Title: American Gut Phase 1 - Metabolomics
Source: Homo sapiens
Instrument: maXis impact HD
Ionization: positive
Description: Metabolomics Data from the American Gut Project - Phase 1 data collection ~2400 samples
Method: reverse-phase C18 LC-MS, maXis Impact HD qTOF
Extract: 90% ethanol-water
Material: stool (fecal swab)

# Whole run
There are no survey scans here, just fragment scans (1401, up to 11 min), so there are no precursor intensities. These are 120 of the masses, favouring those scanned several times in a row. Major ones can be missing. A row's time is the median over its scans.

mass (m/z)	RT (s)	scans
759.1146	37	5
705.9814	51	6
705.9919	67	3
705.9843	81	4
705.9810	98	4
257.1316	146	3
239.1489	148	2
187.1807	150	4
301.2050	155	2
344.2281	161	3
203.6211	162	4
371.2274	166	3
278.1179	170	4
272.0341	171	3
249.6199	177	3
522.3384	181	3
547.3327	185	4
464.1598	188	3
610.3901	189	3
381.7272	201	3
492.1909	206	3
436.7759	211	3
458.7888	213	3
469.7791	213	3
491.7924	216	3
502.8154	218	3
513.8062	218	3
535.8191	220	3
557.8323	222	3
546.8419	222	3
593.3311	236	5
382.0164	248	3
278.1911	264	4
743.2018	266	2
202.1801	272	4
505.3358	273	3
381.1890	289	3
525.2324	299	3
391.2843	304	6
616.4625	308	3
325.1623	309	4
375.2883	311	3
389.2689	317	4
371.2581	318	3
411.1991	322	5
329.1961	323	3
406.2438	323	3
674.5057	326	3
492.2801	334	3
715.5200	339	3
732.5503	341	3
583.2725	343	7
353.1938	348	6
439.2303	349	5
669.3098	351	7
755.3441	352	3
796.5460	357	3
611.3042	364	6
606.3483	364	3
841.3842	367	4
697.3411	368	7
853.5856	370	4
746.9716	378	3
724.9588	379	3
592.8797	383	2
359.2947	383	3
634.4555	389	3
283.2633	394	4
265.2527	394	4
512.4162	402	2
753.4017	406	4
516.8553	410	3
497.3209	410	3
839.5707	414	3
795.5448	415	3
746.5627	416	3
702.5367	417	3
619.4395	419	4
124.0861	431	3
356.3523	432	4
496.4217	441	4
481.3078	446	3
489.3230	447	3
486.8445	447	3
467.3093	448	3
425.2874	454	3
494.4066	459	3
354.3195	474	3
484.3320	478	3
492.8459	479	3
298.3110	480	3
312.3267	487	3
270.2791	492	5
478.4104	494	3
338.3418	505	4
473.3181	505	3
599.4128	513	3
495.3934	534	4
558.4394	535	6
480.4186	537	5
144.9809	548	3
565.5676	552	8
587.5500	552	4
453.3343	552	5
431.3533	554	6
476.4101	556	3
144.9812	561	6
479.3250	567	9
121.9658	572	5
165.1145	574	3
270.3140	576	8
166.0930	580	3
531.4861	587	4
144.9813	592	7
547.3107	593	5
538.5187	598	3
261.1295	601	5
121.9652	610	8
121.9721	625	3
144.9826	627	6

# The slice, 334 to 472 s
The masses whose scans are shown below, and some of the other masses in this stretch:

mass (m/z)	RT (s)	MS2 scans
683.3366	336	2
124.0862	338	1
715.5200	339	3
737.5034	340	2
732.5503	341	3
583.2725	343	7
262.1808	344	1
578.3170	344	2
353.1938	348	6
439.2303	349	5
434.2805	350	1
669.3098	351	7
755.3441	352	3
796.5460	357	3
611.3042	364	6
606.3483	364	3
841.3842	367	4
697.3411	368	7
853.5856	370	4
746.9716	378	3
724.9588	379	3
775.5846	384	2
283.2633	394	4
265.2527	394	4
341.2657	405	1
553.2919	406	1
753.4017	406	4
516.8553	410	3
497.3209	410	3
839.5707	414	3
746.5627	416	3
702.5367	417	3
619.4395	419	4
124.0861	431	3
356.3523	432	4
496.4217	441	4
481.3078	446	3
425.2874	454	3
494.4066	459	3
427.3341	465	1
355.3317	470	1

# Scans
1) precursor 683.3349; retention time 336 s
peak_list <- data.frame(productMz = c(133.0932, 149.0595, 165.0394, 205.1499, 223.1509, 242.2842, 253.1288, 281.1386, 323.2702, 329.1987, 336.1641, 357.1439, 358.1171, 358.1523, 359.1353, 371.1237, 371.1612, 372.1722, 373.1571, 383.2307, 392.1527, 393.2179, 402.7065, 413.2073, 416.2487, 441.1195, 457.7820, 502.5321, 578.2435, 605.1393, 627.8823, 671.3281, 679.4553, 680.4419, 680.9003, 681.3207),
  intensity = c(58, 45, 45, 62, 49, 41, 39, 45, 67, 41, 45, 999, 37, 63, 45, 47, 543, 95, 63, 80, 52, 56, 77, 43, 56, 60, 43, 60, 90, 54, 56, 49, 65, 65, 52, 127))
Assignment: Formula C36H40F2N10O2 ([M+H]+), rings plus double bonds: 21. No structure assigned.
Peaks:
  149.0595: C9H9O2+
  205.1499: C10H19F2N2+
  223.1509: C11H21F2O2+
  441.1195: C22H14FN8O2+

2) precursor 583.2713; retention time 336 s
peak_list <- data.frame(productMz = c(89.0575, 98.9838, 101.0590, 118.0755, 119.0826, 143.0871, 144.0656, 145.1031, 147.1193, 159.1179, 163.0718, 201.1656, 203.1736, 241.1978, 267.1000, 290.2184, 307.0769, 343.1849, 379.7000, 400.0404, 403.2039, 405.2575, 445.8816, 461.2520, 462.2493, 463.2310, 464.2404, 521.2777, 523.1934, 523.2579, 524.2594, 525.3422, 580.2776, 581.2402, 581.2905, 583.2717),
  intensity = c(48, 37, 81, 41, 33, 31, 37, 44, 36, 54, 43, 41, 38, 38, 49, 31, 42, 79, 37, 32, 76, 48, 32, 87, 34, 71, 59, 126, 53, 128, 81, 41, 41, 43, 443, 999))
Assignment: Tentative composition C27H44NaO12+. A better scan would help confirm this.

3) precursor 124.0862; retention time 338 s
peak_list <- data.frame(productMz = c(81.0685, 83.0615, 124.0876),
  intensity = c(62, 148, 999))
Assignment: Ion formula C6H10N3+; adduct and structure open. A better scan would help confirm this.

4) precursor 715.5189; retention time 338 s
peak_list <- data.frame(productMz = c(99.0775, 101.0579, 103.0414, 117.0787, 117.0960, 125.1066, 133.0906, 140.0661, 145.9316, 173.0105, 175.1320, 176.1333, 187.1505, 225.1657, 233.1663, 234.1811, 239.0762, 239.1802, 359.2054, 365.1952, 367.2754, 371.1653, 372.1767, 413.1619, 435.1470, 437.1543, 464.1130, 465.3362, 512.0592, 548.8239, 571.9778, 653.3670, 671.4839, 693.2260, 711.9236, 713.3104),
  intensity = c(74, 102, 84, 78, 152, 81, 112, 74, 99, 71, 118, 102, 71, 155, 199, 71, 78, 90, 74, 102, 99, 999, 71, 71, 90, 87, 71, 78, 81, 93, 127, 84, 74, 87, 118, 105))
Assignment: Ion formula C36H75O13+; adduct and structure open. A better scan would help confirm this.

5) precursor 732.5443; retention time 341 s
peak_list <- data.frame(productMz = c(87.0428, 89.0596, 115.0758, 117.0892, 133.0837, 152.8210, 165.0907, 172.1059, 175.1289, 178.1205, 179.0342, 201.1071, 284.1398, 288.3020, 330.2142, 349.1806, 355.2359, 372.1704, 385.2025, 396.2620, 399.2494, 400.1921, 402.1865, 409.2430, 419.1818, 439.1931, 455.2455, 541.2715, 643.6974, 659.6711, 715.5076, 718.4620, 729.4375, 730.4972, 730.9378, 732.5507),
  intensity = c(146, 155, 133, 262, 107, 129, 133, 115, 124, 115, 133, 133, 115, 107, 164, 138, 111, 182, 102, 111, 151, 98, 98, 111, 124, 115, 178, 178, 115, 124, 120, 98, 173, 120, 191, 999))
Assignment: Tentative composition C36H78NO13+. A better scan would help confirm this.

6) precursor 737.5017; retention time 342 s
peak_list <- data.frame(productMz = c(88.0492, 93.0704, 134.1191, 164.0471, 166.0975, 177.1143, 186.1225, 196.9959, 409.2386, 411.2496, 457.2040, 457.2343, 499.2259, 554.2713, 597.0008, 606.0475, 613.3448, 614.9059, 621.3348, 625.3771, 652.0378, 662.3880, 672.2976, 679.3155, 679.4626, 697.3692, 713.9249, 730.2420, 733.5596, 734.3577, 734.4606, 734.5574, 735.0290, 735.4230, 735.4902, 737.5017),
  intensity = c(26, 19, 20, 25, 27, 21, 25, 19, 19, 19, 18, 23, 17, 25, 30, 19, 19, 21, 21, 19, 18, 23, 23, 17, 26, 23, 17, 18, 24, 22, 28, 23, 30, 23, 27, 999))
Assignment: Tentative composition C36H74NaO13+. This ion alone may not settle the call.

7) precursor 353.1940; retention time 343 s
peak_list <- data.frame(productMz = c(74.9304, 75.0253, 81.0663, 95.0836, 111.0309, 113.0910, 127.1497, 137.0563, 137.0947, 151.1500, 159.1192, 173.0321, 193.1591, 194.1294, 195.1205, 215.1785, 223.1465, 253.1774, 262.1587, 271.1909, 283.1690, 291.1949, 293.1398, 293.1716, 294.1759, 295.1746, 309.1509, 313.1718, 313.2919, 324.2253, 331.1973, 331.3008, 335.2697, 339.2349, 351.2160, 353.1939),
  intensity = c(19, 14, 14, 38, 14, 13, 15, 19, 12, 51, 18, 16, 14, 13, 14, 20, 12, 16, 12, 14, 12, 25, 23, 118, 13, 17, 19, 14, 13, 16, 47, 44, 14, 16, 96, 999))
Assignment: Tentative composition C17H30NaO6+.

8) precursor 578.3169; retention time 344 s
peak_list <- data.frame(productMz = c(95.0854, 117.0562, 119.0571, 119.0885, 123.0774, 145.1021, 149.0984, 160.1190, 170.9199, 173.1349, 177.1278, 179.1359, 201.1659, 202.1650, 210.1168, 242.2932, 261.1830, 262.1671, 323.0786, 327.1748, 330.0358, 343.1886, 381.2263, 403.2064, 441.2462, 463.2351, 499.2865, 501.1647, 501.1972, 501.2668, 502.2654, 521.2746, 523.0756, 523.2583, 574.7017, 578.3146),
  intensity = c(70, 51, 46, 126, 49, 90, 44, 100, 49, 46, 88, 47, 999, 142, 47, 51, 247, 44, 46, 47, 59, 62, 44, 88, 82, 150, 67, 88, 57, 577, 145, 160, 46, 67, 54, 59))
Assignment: Tentative composition C27H48NO12+. A better scan would help confirm this. Some main peaks are unassigned, so the spectrum may be mixed.

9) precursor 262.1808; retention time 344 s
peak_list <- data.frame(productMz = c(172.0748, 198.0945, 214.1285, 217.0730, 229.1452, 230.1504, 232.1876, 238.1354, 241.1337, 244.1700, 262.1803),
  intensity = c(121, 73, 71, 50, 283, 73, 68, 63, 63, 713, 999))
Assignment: Tentative composition C16H24NO2+.
Possible structures for C16H23NO2 [M+H]+ (probability):
  Acrifoline, CC1CC23C4=CCCN2CCCC3C(O)CC4C1=O: 17%
  CC1CC23C4=C(CC(O)C2CCCN3CCC4)C1=O: 8%
  CC1CC2CC(=O)C3CCCN4CC(O)C=C2C34C1: 4%
  none of these: 71%
Peaks:
  229.1452: C15H19NO+•
  244.1700: C16H22NO+ (loss of H2O)
  262.1803: precursor

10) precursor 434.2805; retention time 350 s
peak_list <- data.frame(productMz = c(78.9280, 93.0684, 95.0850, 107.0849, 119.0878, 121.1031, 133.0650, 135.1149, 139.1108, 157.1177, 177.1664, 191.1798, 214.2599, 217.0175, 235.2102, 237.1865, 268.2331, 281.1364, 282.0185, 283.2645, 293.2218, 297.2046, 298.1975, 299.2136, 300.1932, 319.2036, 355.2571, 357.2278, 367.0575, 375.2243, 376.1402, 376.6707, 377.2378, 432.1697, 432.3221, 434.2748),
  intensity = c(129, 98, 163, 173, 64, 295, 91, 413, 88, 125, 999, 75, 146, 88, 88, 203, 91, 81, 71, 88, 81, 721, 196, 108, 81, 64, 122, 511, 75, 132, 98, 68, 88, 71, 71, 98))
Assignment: Low-mass fragments fit 107.0849 C8H11+, 95.0850 C7H11+. No confident formula. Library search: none.

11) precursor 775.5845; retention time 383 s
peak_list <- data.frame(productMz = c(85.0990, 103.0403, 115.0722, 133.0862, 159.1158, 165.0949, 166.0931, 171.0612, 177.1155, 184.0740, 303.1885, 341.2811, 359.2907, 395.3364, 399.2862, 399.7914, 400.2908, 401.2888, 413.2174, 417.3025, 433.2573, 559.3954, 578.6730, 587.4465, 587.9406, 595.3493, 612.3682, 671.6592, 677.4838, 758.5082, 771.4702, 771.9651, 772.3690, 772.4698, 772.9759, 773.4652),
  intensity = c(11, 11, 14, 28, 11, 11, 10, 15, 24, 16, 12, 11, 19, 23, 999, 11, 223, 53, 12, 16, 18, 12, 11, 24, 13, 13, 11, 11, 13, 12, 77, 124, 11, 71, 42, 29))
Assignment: Ion formula C48H80NaO6+; adduct and structure open.

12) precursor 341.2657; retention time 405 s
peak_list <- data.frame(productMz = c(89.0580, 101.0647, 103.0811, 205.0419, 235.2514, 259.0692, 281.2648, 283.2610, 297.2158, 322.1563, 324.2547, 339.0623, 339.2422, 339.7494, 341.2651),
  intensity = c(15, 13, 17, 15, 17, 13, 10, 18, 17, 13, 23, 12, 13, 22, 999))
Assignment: Tentative composition C18H38NaO4+. This ion alone may not settle the call.

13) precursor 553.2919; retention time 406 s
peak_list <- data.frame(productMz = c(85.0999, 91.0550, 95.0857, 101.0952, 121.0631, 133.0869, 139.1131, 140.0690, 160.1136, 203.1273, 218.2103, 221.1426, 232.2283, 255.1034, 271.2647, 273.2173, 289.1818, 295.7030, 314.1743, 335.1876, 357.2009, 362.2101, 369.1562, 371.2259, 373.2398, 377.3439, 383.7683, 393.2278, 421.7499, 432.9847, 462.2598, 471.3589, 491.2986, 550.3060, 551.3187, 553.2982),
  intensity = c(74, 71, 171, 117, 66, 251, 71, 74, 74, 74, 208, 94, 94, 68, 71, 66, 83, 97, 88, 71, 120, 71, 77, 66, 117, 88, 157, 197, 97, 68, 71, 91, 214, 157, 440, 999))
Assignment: Low-mass fragments fit 95.0857 C7H11+, 91.0550 C7H7+. Often a marker: 91.0550 (benzyl or tropylium); isomers are possible. No confident formula. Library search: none.

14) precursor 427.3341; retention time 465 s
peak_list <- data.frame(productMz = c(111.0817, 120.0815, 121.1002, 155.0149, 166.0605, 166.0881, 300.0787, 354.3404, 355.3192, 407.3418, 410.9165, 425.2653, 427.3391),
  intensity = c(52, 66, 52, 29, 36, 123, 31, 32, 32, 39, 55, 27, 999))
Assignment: Low-mass fragments fit 121.1002 C9H13+, 120.0815 C8H10N+. Often a marker: 120.0815 (phenylalanine immonium); isomers are possible. No confident formula. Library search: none.

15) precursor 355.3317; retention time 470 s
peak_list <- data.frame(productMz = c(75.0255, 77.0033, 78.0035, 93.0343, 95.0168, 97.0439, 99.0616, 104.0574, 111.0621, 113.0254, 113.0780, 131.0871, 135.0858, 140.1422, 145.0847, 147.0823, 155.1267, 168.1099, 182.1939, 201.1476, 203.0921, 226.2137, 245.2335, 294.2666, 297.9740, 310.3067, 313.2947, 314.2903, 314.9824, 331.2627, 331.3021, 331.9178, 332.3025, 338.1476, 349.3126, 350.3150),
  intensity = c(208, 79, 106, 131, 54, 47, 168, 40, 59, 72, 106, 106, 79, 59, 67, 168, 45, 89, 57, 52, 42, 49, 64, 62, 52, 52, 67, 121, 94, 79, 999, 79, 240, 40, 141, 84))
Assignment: Low-mass fragments fit 140.1422 C9H18N+, 93.0343 C6H5O+. No confident formula. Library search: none.

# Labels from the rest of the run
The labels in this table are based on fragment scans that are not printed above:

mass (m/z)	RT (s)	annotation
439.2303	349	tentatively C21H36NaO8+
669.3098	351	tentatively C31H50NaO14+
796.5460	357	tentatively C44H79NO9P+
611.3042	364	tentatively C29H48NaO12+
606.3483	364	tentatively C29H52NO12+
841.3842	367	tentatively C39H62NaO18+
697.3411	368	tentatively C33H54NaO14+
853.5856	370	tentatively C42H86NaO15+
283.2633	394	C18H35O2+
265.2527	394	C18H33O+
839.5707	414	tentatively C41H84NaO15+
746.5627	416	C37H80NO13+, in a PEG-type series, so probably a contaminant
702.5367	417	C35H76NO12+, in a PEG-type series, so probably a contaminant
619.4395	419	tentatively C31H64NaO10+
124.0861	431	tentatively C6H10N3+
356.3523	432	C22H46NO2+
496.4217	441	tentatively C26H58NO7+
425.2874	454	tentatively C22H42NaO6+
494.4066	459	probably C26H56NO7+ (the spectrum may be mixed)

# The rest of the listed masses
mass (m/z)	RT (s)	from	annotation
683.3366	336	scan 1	probably C36H40F2N10O2 [M+H]+
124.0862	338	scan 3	probably C6H10N3+
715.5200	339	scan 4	probably C36H75O13+
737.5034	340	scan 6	tentatively C36H74NaO13+
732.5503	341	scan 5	tentatively C36H78NO13+
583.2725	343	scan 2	tentatively C27H44NaO12+
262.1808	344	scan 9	tentatively C16H24NO2+
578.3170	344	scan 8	tentatively C27H48NO12+ (the spectrum may be mixed)
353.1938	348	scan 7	tentatively C17H30NaO6+
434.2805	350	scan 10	unknown
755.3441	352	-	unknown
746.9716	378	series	likely an ethoxylated polymer, in a series with steps of C2H4O
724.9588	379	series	likely an ethoxylated polymer, in a series with steps of C2H4O
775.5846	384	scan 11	C48H80NaO6+
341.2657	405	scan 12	tentatively C18H38NaO4+
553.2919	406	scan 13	unknown
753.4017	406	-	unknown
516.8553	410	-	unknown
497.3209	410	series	likely an ethoxylated polymer, in a series with steps of C2H4O
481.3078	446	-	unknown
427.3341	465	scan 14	unknown
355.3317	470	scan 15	unknown